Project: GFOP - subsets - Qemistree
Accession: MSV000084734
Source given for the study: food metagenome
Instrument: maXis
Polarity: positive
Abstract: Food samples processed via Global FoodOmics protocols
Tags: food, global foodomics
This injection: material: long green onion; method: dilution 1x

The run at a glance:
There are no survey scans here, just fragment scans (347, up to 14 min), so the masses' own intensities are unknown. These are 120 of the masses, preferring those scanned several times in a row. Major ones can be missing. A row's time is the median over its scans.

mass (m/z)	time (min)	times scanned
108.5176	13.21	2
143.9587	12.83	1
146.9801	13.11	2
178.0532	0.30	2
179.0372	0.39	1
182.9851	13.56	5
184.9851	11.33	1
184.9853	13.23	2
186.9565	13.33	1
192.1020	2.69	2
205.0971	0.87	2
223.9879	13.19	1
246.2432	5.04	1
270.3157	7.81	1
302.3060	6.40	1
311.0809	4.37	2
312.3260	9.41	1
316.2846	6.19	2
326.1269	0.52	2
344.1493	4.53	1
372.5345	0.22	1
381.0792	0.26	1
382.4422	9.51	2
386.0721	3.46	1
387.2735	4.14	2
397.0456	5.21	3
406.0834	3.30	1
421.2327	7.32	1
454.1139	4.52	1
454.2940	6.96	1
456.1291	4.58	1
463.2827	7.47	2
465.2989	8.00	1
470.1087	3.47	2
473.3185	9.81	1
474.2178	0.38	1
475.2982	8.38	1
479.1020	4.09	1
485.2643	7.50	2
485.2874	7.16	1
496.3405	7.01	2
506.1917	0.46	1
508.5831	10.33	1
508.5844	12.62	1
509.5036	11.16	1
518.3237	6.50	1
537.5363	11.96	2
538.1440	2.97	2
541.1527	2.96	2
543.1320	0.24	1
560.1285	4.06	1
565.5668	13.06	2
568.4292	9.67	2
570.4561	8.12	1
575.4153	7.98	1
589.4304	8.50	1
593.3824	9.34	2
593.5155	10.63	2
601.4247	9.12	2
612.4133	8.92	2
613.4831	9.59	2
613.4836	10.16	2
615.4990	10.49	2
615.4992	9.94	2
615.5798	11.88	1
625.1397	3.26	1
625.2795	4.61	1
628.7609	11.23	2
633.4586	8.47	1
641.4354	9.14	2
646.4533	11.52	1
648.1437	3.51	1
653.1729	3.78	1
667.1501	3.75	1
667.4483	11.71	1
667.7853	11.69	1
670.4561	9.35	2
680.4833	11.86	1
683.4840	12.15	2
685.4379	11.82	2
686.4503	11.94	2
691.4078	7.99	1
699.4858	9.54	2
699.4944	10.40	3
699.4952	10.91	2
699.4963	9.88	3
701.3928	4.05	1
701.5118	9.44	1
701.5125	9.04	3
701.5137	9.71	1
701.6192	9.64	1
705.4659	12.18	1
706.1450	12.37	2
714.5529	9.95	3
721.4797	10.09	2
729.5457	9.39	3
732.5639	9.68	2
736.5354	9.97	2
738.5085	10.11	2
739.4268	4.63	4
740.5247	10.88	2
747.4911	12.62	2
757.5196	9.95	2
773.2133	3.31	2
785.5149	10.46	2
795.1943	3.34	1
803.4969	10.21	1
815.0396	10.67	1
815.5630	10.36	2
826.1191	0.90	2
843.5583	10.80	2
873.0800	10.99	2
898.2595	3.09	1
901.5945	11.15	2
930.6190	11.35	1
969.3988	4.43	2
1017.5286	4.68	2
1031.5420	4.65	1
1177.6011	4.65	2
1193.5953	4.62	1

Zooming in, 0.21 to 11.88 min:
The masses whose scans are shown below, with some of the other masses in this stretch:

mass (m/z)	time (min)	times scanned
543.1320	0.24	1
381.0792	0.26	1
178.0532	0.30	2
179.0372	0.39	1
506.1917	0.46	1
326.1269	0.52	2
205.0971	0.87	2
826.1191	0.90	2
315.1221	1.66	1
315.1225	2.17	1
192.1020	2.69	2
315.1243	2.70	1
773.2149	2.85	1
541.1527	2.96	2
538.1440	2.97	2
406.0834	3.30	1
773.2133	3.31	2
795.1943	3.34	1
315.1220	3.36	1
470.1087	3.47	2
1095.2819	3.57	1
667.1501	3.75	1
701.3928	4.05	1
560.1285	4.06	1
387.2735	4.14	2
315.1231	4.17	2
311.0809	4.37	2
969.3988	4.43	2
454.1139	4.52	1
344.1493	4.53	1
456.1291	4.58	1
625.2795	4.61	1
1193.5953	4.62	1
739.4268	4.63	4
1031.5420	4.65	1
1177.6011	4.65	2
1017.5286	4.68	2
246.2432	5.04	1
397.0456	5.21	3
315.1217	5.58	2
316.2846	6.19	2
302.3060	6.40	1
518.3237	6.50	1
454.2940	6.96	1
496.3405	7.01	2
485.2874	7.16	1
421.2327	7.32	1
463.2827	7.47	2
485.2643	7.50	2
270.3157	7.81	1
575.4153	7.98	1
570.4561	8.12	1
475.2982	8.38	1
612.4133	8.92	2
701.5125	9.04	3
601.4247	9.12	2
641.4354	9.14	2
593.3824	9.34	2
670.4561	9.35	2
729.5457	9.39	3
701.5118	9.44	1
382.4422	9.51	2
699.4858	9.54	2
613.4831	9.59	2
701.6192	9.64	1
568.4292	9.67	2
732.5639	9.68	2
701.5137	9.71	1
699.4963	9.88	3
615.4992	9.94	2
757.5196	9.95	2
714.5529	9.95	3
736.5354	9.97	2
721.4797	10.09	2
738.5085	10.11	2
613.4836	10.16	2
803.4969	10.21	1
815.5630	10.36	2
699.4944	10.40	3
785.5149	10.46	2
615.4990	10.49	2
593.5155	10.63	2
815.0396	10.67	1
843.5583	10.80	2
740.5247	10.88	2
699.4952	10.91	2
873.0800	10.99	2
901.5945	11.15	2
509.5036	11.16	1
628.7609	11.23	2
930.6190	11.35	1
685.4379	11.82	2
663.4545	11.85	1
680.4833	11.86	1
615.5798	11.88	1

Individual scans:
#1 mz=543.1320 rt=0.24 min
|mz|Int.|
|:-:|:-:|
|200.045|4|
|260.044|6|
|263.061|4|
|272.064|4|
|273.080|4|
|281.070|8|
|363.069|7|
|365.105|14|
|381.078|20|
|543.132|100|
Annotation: Ion formula C21H28NaO15+; adduct and structure open. Confidence 0.97.
Fragment ions: 200.045 C10H9NaO3+•; 263.061 C6H15O11+; 363.069 C15H16NaO9+; 365.105 C12H22NaO11+; 381.078 C15H18NaO10+; 543.132 precursor

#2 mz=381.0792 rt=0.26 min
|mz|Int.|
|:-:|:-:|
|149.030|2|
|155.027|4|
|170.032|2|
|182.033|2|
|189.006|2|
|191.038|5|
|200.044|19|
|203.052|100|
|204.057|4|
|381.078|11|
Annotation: Ion formula C15H18NaO10+; adduct and structure open. May be an in-source fragment. Confidence 0.94.
Fragment ions: 203.052 C6H12NaO6+; 381.078 precursor

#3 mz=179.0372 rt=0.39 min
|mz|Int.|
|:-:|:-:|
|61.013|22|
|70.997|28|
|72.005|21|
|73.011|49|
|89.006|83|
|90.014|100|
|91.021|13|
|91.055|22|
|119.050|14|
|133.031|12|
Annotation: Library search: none. No confident formula. Mass differences fit CH2O2 to 133.031. By mass alone: 91.055 C7H7+. Possible markers: 91.055 (benzyl or tropylium).

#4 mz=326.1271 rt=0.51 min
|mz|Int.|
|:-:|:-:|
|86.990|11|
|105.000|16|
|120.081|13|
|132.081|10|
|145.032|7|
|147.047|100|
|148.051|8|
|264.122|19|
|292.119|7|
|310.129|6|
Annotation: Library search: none. Formula candidates: C12H24NO7S+ 0.28. By mass alone: 132.081 C9H10N+, 120.081 C8H10N+.

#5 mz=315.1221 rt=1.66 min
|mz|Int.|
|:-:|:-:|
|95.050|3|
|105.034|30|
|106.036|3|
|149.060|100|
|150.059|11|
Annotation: [M+H]+ of C18H18O5; probably Diethylene glycol dibenzoate, O=C(OCCOCCOC(=O)c1ccccc1)c1ccccc1 or a near isomer. Confidence 0.89.
Structure candidates for C18H18O5 [M+H]+, most likely first: 0.42 Diethylene glycol dibenzoate, O=C(OCCOCCOC(=O)c1ccccc1)c1ccccc1; 0.58 not listed
Fragment ions: 105.034 C7H5O+; 149.060 C9H9O2+

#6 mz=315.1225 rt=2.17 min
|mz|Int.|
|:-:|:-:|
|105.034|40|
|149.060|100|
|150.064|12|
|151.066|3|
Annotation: [M+H]+ of C18H18O5; probably Diethylene glycol dibenzoate, O=C(OCCOCCOC(=O)c1ccccc1)c1ccccc1 or a near isomer. Confidence 0.89.
Structure candidates for C18H18O5 [M+H]+, most likely first: 0.42 Diethylene glycol dibenzoate, O=C(OCCOCCOC(=O)c1ccccc1)c1ccccc1; 0.58 not listed
Fragment ions: 105.034 C7H5O+; 149.060 C9H9O2+

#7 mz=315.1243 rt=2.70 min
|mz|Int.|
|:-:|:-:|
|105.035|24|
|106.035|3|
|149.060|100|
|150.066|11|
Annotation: [M+H]+ of C18H18O5; best candidate, uncertain: Diethylene glycol dibenzoate, O=C(OCCOCCOC(=O)c1ccccc1)c1ccccc1. This scan alone may not settle the call. Confidence 0.68.
Structure candidates for C18H18O5 [M+H]+, most likely first: 0.68 Diethylene glycol dibenzoate, O=C(OCCOCCOC(=O)c1ccccc1)c1ccccc1; 0.32 not listed
Fragment ions: 149.060 C9H9O2+

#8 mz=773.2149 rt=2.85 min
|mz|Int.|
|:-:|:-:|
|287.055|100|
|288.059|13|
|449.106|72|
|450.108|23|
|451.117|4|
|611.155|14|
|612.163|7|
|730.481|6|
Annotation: Ion formula C33H41O21+; adduct and structure open. Confidence 1.00. Class: Flavonoids.
Fragment ions: 287.055 C15H11O6+; 449.106 C21H21O11+

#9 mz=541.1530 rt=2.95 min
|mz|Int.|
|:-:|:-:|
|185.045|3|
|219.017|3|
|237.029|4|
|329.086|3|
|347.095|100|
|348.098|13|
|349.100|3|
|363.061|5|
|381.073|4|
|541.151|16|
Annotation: Ion C22H30NaO14+, likely [M+Na]+ of C22H30O14; structure open. Confidence 0.98.
Fragment ions: 347.095 C12H20NaO10+; 541.151 precursor

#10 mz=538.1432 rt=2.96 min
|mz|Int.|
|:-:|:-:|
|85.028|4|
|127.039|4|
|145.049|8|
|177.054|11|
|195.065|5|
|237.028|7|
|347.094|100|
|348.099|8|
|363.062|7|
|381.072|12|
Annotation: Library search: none. No confident formula.

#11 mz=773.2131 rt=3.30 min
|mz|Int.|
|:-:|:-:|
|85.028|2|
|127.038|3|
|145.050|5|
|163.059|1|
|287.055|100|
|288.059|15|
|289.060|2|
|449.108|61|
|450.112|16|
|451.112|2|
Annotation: Ion formula C33H41O21+; adduct and structure open. Confidence 1.00. Class: Flavonoids.
Fragment ions: 145.050 C6H9O4+; 287.055 C15H11O6+; 449.108 C21H21O11+

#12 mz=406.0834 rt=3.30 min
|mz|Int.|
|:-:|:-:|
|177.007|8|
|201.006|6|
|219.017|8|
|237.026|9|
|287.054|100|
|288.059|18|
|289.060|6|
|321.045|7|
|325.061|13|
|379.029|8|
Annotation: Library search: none. Formula candidates: C15H21ClN3O6S+ 0.10.

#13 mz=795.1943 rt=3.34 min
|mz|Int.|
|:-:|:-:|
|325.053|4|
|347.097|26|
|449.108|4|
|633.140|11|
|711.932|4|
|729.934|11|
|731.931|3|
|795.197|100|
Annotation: Ion formula probably C33H40NaO21+. Confidence 0.85.
Structure candidates for C33H40O21 [M+Na]+, most likely first: 0.08 Kaempferol 3-gentiobioside-7-glucoside, O=c1c(OC2OC(COC3OC(CO)C(O)C(O)C3O)C(O)C(O)C2O)c(-c2ccc(O)cc2)oc2cc(OC3OC(CO)C(O)C(O)C3O)cc(O)c12; 0.05 O=c1cc(-c2ccc(O)c(O)c2)oc2cc(OC3OC(CO)C(O)C(O)C3OC3OC(CO)C(O)C(O)C3OC3OC(CO)C(O)C(O)C3O)cc(O)c12; 0.04 O=c1cc(-c2ccc(O)c(O)c2)oc2cc(OC3OC(CO)C(O)C(O)C3OC3OC(CO)C(O)C(OC4OC(CO)C(O)C(O)C4O)C3O)cc(O)c12 (in silico); 0.83 not listed
Fragment ions: 325.053 C12H14NaO9+; 795.197 precursor

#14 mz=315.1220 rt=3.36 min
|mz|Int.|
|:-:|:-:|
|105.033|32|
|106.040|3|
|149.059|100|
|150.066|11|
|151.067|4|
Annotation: [M+H]+ of C18H18O5; probably Diethylene glycol dibenzoate, O=C(OCCOCCOC(=O)c1ccccc1)c1ccccc1 or a near isomer. Confidence 0.89.
Structure candidates for C18H18O5 [M+H]+, most likely first: 0.42 Diethylene glycol dibenzoate, O=C(OCCOCCOC(=O)c1ccccc1)c1ccccc1; 0.58 not listed
Fragment ions: 105.033 C7H5O+; 149.059 C9H9O2+

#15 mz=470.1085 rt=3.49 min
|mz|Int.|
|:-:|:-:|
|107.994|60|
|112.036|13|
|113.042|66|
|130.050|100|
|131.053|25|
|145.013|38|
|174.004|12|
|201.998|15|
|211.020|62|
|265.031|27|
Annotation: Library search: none. Formula candidates: C15H24N3O12S+ 0.14. By mass alone: 130.050 C5H8NO3+.

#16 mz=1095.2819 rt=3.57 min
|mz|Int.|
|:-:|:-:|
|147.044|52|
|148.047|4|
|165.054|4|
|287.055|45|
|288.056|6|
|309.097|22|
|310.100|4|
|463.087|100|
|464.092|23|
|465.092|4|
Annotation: Ion formula C48H55O29+; adduct and structure open. Confidence 0.97. Class: Flavonoids.
Fragment ions: 147.044 C9H7O2+; 165.054 C9H9O3+; 287.055 C15H11O6+; 309.097 C15H17O7+; 463.087 C21H19O12+

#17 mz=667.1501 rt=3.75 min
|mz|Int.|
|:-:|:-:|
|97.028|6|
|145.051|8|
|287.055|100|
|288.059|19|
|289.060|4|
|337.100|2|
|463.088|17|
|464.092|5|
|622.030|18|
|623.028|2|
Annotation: [M+H]+ of C29H30O18; a weak lead is Luteolin 7-O-(2-apiosyl-6-malonyl)-glucoside, O=C(O)CC(=O)OCC1OC(Oc2cc(O)c3c(=O)cc(-c4ccc(O)c(O)c4)oc3c2)C(OC2OCC(O)(CO)C2O)C(O)C1O or something close to it. Confidence 0.51. Class: Flavonoids.
Structure candidates, most likely first: 0.32 Luteolin 7-O-(2-apiosyl-6-malonyl)-glucoside, O=C(O)CC(=O)OCC1OC(Oc2cc(O)c3c(=O)cc(-c4ccc(O)c(O)c4)oc3c2)C(OC2OCC(O)(CO)C2O)C(O)C1O as [M+H]+; 0.08 Cyanidin 3-(6''-malonylsambubioside), O=C(O)CC(=O)OCC1OC(Oc2cc3c(O)cc(O)cc3[o+]c2-c2ccc(O)c(O)c2)C(OC2OCC(O)C(O)C2O)C(O)C1O as [M]+; 0.60 not listed
Fragment ions: 97.028 C5H5O2+; 287.055 C15H11O6+; 463.088 C21H19O12+

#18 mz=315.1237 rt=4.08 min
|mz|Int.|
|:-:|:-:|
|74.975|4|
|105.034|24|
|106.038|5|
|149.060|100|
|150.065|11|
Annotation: [M+H]+ of C18H18O5; probably Diethylene glycol dibenzoate, O=C(OCCOCCOC(=O)c1ccccc1)c1ccccc1 or a near isomer. Confidence 0.89.
Structure candidates for C18H18O5 [M+H]+, most likely first: 0.42 Diethylene glycol dibenzoate, O=C(OCCOCCOC(=O)c1ccccc1)c1ccccc1; 0.58 not listed
Fragment ions: 105.034 C7H5O+; 149.060 C9H9O2+

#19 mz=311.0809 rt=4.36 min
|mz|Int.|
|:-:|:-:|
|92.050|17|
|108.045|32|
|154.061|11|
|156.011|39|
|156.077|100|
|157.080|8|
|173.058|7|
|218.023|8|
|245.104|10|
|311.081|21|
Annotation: [M+H]+ of C12H14N4O4S, probably Sulfadimethoxine, COc1cc(NS(=O)(=O)c2ccc(N)cc2)nc(OC)n1. Confidence 0.79.
Structure candidates for C12H14N4O4S [M+H]+, most likely first: 0.79 Sulfadimethoxine, COc1cc(NS(=O)(=O)c2ccc(N)cc2)nc(OC)n1; 0.09 sulphamoprine, COc1cc(OC)nc(NS(=O)(=O)c2ccc(N)cc2)n1; 0.05 Sulfadoxine, COc1ncnc(NS(=O)(=O)c2ccc(N)cc2)c1OC; 0.07 not listed
Fragment ions: 92.050 C6H6N+ from *c1ccc(N)cc1; 108.045 C6H6NO+; 154.061 C6H8N3O2+ from *Nc1cc(OC)nc(OC)n1; 156.011 C6H6NO2S+ from *S(=O)(=O)c1ccc(N)cc1; 156.077 C6H10N3O2+ from *Nc1cc(OC)nc(OC)n1; 218.023 C6H8N3O4S+ from *S(=O)(=O)Nc1cc(OC)nc(OC)n1; 245.104 C12H13N4O2+; 311.081 precursor

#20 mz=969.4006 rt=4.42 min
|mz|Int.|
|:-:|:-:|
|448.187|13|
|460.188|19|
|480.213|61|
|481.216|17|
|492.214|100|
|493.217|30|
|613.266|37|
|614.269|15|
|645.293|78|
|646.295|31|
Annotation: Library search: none. No confident formula. Mass differences fit C12H20O10 to 645.293.

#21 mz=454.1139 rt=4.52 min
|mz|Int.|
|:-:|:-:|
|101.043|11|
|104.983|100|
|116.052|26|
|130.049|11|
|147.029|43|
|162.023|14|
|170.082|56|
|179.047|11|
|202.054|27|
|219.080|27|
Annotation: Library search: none. Formula candidates: C18H25NNaO9S+ 0.24. By mass alone: 170.082 C8H12NO3+, 130.049 C5H8NO3+.

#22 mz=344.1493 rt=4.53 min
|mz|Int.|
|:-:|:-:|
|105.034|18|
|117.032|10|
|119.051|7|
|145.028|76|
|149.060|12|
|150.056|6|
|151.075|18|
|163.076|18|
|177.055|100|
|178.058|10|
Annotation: Level 2: n-feruloyl-3-methoxytyramine | C19H21NO5 | [M+H]+ | COc1cc(C=CC(O)=NCCc2ccc(O)c(OC)c2)ccc1O.
Fragment ions: 145.028 C9H5O2+; 149.060 C9H9O2+; 151.075 C9H11O2+; 177.055 C10H9O3+

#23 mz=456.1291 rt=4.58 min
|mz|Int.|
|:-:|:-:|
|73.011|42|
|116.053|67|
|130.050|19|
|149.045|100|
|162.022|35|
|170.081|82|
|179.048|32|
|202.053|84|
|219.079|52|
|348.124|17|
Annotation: Ion formula probably C16H30N3O6S3+. Confidence 0.69.
Fragment ions: 73.011 C3H5S+; 116.053 C5H10NS+; 130.050 C5H8NO3+; 162.022 C5H8NO3S+; 170.081 C8H12NO3+; 202.053 C8H12NO3S+

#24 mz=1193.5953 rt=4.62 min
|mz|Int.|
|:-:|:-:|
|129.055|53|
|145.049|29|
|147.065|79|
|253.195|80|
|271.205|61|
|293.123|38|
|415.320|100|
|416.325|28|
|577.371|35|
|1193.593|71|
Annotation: [M+H-H2O]+ of C57H94O27; a weak lead is CC(CCC1(O)OC2CC3C4CC=C5CC(OC6OC(CO)C(OC7OC(CO)C(OC8OC(C)C(O)C(O)C8O)C(O)C7O)C(O)C6OC6OC(C)C(O)C(O)C6O)CCC5(C)C4CCC3(C)C2C1C)COC1OC(CO)C(O)C(O)C1O or something close to it. Confidence 0.52. Class: Steroids and steroid derivatives.
Fragment ions: 129.055 C6H9O3+; 145.049 C6H9O4+; 147.065 C6H11O4+; 253.195 C19H25+; 271.205 C19H27O+; 293.123 C12H21O8+; 415.320 C27H43O3+; 1193.593 precursor

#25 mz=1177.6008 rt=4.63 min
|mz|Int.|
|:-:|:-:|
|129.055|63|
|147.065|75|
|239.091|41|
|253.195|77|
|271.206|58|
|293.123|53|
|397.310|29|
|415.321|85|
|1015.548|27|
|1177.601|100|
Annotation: Ion formula C57H93O25+; adduct and structure open. Confidence 0.99.
Fragment ions: 129.055 C6H9O3+; 147.065 C6H11O4+; 239.091 C12H15O5+; 253.195 C19H25+; 271.206 C19H27O+; 293.123 C12H21O8+; 397.310 C27H41O2+; 415.321 C27H43O3+; 1015.548 C51H83O20+; 1177.601 precursor

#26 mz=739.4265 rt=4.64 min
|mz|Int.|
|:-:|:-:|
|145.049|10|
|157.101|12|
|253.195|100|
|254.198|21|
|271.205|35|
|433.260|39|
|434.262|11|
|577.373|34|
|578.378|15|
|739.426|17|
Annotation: [M+H-H2O]+ of C39H64O14; a weak lead is CC(CCC1(O)OC2CC3C4CC=C5CC(OC6OC(CO)C(O)C(O)C6O)CCC5(C)C4CCC3(C)C2C1C)COC1OC(CO)C(O)C(O)C1O or something close to it. Confidence 0.51. Class: Steroids and steroid derivatives.
Structure candidates, most likely first: 0.13 CC(CCC1(O)OC2CC3C4CC=C5CC(OC6OC(CO)C(O)C(O)C6O)CCC5(C)C4CCC3(C)C2C1C)COC1OC(CO)C(O)C(O)C1O as [M+H-H2O]+; 0.13 Funkioside C, CC1CCC2(OC1)OC1CC3C4CC=C5CC(OC6OC(CO)C(OC7OC(CO)C(O)C(O)C7O)C(O)C6O)CCC5(C)C4CCC3(C)C1C2C as [M+H]+; 0.07 Melongoside F, CC1CCC2(OC1)OC1CC3C4CC=C5CC(OC6OC(CO)C(O)C(O)C6OC6OC(CO)C(O)C(O)C6O)CCC5(C)C4CCC3(C)C1C2C as [M+H]+; 0.04 CC1CCC2(OC1)OC1CC3C4CC=C5CC(OC6OC(CO)C(O)C(OC7OC(CO)C(O)C(O)C7O)C6O)CCC5(C)C4CCC3(C)C1C2C as [M+H]+; 0.63 not listed
Fragment ions: 145.049 C6H9O4+; 157.101 C12H13+; 253.195 C19H25+; 271.205 C19H27O+; 433.260 C25H37O6+; 577.373 C33H53O8+; 739.426 precursor

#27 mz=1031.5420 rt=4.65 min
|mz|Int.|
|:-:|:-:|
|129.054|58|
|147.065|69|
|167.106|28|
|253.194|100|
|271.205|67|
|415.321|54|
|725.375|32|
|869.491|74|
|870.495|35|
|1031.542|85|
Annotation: Ion formula C51H83O21+; adduct and structure open. Confidence 1.00. Class: Steroids and steroid derivatives.
Fragment ions: 129.054 C6H9O3+; 147.065 C6H11O4+; 167.106 C10H15O2+; 253.194 C19H25+; 271.205 C19H27O+; 415.321 C27H43O3+; 725.375 C37H57O14+; 869.491 C45H73O16+; 1031.542 precursor

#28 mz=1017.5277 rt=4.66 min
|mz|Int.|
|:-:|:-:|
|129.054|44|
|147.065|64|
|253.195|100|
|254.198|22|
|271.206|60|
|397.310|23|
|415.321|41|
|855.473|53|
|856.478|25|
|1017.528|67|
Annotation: [M+H-H2O]+ of C50H82O22; a weak lead is coreajaponins A, CC(CCC1(O)OC2CC3C4CC=C5CC(OC6OC(CO)C(OC7OCC(O)C(O)C7O)C(O)C6OC6OC(C)C(O)C(O)C6O)CCC5(C)C4CCC3(C)C2C1C)COC1OC(CO)C(O)C(O)C1O or something close to it. Confidence 0.52.
Fragment ions: 129.054 C6H9O3+; 147.065 C6H11O4+; 253.195 C19H25+; 271.206 C19H27O+; 397.310 C27H41O2+; 415.321 C27H43O3+; 855.473 C44H71O16+; 1017.528 precursor

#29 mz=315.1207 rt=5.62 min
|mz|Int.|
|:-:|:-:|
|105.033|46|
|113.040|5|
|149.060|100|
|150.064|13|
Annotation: [M+H]+ of C18H18O5; probably Diethylene glycol dibenzoate, O=C(OCCOCCOC(=O)c1ccccc1)c1ccccc1 or a near isomer. Confidence 0.89.
Structure candidates for C18H18O5 [M+H]+, most likely first: 0.42 Diethylene glycol dibenzoate, O=C(OCCOCCOC(=O)c1ccccc1)c1ccccc1; 0.58 not listed
Fragment ions: 105.033 C7H5O+; 149.060 C9H9O2+

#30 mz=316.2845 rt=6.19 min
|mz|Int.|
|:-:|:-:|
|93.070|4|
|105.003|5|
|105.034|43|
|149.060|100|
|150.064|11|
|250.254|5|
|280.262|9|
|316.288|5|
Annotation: Ion formula probably C18H38NO3+.

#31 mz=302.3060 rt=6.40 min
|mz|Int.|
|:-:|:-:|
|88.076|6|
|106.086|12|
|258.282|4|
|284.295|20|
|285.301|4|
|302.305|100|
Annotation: Ion formula C18H40NO2+; adduct and structure open. Confidence 1.00.
Fragment ions: 284.295 C18H38NO+; 302.305 precursor

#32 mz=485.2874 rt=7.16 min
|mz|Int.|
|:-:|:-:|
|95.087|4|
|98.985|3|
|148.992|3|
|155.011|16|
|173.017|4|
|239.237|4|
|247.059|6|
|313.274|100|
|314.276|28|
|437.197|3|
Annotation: Probably LPG 16:0, C22H45O9P, as [M+H]+. Confidence 0.79.
Fragment ions: 155.011 C3H8O5P+; 239.237 C16H31O+; 247.059 C6H16O8P+; 313.274 C19H37O3+

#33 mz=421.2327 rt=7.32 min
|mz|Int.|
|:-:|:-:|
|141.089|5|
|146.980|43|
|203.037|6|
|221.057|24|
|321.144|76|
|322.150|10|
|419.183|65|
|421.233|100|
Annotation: Ion formula C18H39NaO7P+; adduct and structure open. This scan alone may not settle the call.

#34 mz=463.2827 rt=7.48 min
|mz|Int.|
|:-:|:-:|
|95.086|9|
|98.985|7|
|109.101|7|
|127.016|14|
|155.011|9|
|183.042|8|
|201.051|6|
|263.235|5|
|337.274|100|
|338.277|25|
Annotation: [M+H]+ of C23H43O7P; a weak lead is CCCCCC=CCC=CCCCCCCCC(=O)OCC(O)COP(=O)(O)OCC or something close to it. Confidence 0.53.
Structure candidates for C23H43O7P [M+H]+, most likely first: 0.41 CCCCCC=CCC=CCCCCCCCC(=O)OCC(O)COP(=O)(O)OCC; 0.05 CCCCCC=CCC=CCCCCCCCC(=O)OC(CO)COP(=O)(O)OCC (in silico); 0.54 not listed
Fragment ions: 95.086 C7H11+; 98.985 H4O4P+; 109.101 C8H13+; 127.016 C2H8O4P+; 155.011 C3H8O5P+; 183.042 C5H12O5P+; 337.274 C21H37O3+

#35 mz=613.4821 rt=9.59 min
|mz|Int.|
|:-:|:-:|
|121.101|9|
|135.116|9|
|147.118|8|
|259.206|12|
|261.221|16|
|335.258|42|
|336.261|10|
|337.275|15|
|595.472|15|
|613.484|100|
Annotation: Ion formula C39H65O5+; adduct and structure open. Confidence 1.00.
Fragment ions: 121.101 C9H13+; 135.116 C10H15+; 147.118 C11H15+; 259.206 C18H27O+; 261.221 C18H29O+; 335.258 C21H35O3+; 337.275 C21H37O3+; 595.472 C39H63O4+; 613.484 precursor

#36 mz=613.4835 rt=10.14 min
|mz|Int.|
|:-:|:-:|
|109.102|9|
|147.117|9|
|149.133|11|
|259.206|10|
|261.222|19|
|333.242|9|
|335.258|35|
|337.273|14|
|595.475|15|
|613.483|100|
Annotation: Ion formula C39H65O5+; adduct and structure open. Confidence 1.00. Class: Glycerolipids.
Fragment ions: 147.117 C11H15+; 149.133 C11H17+; 259.206 C18H27O+; 261.222 C18H29O+; 333.242 C21H33O3+; 335.258 C21H35O3+; 337.273 C21H37O3+; 595.475 C39H63O4+; 613.483 precursor

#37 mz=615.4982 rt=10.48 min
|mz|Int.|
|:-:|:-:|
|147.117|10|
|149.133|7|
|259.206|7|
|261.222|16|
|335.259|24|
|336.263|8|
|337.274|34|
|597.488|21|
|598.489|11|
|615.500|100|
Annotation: Ion formula probably C39H67O5+.
Fragment ions: 147.117 C11H15+; 149.133 C11H17+; 259.206 C18H27O+; 261.222 C18H29O+; 335.259 C21H35O3+; 337.274 C21H37O3+; 597.488 C39H65O4+; 615.500 precursor

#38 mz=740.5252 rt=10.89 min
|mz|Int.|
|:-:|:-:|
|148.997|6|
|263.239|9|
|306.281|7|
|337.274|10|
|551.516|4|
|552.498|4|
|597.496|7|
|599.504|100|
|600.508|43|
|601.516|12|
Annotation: PE 36:4, C41H74NO8P, [M+H]+; phosphatidylethanolamine by its class-specific fragments. Sum composition; the individual chains are not resolved.
Fragment ions: 306.281 C20H36NO+; 337.274 C21H37O3+; 552.498 C34H66NO4+; 599.504 C39H67O4+

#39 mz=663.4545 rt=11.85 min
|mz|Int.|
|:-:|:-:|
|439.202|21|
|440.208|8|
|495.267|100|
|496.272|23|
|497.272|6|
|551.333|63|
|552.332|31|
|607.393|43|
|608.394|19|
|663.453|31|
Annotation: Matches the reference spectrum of Tris(2,4-di-tert-butylphenyl)phosphate. Formula C42H63O4P, ion [M+H]+, structure CC(C)(C)c1ccc(OP(=O)(Oc2ccc(C(C)(C)C)cc2C(C)(C)C)Oc2ccc(C(C)(C)C)cc2C(C)(C)C)c(C(C)(C)C)c1.
Fragment ions: 439.202 C26H32O4P+; 495.267 C30H40O4P+; 607.393 C38H56O4P+; 663.453 precursor

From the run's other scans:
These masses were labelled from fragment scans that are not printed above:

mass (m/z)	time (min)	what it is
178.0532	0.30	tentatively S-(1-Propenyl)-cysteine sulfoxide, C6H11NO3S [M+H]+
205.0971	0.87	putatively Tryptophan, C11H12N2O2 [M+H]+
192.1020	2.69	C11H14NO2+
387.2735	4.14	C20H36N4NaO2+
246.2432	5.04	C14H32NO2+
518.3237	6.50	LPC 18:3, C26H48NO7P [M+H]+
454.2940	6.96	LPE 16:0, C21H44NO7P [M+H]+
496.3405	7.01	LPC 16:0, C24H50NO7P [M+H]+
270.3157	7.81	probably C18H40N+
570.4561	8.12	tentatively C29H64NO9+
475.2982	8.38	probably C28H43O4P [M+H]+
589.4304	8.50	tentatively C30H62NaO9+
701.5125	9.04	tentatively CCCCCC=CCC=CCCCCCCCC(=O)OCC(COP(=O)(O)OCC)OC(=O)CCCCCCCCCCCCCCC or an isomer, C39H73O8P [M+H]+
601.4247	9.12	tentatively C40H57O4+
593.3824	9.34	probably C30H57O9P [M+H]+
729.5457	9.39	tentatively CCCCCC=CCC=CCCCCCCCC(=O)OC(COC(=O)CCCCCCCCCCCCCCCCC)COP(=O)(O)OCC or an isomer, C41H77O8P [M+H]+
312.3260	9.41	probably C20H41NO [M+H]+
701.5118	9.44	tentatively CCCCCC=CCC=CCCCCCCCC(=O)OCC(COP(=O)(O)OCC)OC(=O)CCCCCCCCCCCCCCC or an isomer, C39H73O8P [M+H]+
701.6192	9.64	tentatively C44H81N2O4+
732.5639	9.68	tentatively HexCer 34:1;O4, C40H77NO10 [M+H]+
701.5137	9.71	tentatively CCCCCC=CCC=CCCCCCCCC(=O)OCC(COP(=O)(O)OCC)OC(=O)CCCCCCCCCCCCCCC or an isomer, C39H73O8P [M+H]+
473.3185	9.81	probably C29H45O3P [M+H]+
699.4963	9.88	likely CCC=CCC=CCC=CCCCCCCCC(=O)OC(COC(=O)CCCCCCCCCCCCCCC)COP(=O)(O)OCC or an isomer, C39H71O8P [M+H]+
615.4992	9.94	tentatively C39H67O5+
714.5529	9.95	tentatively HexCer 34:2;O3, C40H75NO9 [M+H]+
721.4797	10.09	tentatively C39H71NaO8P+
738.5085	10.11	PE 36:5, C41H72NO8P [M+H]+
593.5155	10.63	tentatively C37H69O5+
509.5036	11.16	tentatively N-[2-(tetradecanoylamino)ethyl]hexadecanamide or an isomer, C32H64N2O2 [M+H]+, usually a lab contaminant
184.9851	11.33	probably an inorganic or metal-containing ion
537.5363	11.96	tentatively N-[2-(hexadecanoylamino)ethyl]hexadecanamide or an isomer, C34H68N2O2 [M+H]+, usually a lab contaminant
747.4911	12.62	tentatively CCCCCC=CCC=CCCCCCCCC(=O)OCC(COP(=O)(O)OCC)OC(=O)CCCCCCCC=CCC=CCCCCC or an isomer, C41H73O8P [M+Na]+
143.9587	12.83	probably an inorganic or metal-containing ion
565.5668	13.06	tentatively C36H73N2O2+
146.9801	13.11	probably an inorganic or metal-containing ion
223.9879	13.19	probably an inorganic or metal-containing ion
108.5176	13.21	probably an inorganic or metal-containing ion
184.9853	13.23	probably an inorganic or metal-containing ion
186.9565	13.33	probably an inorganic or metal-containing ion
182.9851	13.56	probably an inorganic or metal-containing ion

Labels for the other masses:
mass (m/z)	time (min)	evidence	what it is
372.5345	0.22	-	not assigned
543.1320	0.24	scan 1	C21H28NaO15+
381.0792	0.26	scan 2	probably C15H18NaO10+
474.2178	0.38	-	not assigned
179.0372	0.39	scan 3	not assigned
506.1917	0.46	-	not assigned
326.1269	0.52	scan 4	not assigned
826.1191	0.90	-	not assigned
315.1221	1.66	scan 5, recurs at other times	likely Diethylene glycol dibenzoate or an isomer, C18H18O5 [M+H]+, usually a lab contaminant (perhaps background, or a peak's tail)
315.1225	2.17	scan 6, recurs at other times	likely Diethylene glycol dibenzoate or an isomer, C18H18O5 [M+H]+, usually a lab contaminant (perhaps background, or a peak's tail)
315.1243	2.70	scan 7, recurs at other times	tentatively Diethylene glycol dibenzoate, C18H18O5 [M+H]+, usually a lab contaminant (perhaps background, or a peak's tail)
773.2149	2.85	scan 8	C33H41O21+
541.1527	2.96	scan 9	probably C22H30O14 [M+Na]+
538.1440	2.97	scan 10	not assigned
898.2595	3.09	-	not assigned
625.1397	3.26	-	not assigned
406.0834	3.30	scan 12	not assigned
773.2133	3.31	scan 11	C33H41O21+
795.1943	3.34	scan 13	tentatively C33H40NaO21+
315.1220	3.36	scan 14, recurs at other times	likely Diethylene glycol dibenzoate or an isomer, C18H18O5 [M+H]+, usually a lab contaminant (perhaps background, or a peak's tail)
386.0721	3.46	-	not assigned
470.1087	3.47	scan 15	not assigned
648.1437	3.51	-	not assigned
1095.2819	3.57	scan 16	C48H55O29+
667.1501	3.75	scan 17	tentatively Luteolin 7-O-(2-apiosyl-6-malonyl)-glucoside or an isomer, C29H30O18 [M+H]+
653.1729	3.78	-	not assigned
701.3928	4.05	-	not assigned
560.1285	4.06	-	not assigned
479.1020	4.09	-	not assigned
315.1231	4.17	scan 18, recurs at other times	likely Diethylene glycol dibenzoate or an isomer, C18H18O5 [M+H]+, usually a lab contaminant (perhaps background, or a peak's tail)
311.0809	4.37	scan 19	likely Sulfadimethoxine, C12H14N4O4S [M+H]+, often an added standard
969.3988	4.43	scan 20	not assigned
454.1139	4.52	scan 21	not assigned
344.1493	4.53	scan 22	putatively n-feruloyl-3-methoxytyramine, C19H21NO5 [M+H]+
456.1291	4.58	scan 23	tentatively C16H30N3O6S3+
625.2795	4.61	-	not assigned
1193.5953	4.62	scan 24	tentatively CC(CCC1(O)OC2CC3C4CC=C5CC(OC6OC(CO)C(OC7OC(CO)C(OC8OC(C)C(O)C(O)C8O)C(O)C7O)C(O)C6OC6OC(C)C(O)C(O)C6O)CCC5(C)C4CCC3(C)C2C1C)COC1OC(CO)C(O)C(O)C1O or an isomer, C57H94O27 [M+H-H2O]+
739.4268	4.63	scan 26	tentatively CC(CCC1(O)OC2CC3C4CC=C5CC(OC6OC(CO)C(O)C(O)C6O)CCC5(C)C4CCC3(C)C2C1C)COC1OC(CO)C(O)C(O)C1O or an isomer, C39H64O14 [M+H-H2O]+
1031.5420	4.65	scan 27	C51H83O21+
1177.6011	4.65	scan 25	C57H93O25+
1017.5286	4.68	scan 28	tentatively coreajaponins A or an isomer, C50H82O22 [M+H-H2O]+
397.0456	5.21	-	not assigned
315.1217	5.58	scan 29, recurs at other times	likely Diethylene glycol dibenzoate or an isomer, C18H18O5 [M+H]+, usually a lab contaminant (perhaps background, or a peak's tail)
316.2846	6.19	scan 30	tentatively C18H38NO3+
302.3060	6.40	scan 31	C18H40NO2+
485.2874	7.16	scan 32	likely LPG 16:0, C22H45O9P [M+H]+
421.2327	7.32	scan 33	probably C18H39NaO7P+
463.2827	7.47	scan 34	tentatively CCCCCC=CCC=CCCCCCCCC(=O)OCC(O)COP(=O)(O)OCC or an isomer, C23H43O7P [M+H]+
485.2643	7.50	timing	probably [M+Na]+ of the molecule that gives 463.2827 (tentatively CCCCCC=CCC=CCCCCCCCC(=O)OCC(O)COP(=O)(O)OCC or an isomer)
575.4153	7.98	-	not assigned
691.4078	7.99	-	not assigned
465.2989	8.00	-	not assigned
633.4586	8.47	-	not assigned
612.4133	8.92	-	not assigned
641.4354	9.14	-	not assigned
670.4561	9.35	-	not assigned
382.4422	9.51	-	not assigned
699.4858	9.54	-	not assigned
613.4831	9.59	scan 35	C39H65O5+
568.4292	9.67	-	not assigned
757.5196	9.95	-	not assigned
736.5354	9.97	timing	probably [M+Na]+ of the molecule that gives 714.5529 (tentatively HexCer 34:2;O3)
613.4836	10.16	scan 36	C39H65O5+
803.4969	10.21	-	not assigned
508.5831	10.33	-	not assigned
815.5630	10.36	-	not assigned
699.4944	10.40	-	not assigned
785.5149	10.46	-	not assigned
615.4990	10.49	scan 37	tentatively C39H67O5+
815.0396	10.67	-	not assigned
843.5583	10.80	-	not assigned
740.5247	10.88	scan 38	PE 36:4, C41H74NO8P [M+H]+
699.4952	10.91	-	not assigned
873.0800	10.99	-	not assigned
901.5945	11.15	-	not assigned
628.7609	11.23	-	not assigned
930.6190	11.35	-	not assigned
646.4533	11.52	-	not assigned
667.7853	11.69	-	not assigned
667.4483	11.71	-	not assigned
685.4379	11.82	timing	probably [M+Na]+ of the molecule that gives 663.4545 (putatively Tris(2,4-di-tert-butylphenyl)phosphate), usually a lab contaminant
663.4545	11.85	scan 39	putatively Tris(2,4-di-tert-butylphenyl)phosphate, C42H63O4P [M+H]+, usually a lab contaminant
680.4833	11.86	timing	probably [M+NH4]+ of the molecule that gives 663.4545 (putatively Tris(2,4-di-tert-butylphenyl)phosphate), usually a lab contaminant
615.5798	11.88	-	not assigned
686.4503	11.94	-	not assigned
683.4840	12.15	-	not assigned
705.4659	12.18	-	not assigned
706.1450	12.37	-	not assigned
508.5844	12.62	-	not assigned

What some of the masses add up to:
- At 7.47 min, 2 masses probably come from one molecule, tentatively CCCCCC=CCC=CCCCCCCCC(=O)OCC(O)COP(=O)(O)OCC or an isomer (C23H43O7P): 463.2827 [M+H]+ and 485.2643 [M+Na]+.
- At 9.95 min, 2 masses probably come from one molecule, tentatively HexCer 34:2;O3 (C40H75NO9): 714.5529 [M+H]+ and 736.5354 [M+Na]+.
- At 11.85 min, 3 masses probably come from one molecule, putatively Tris(2,4-di-tert-butylphenyl)phosphate (C42H63O4P), usually a lab contaminant: 663.4545 [M+H]+, 685.4379 [M+Na]+ and 680.4833 [M+NH4]+.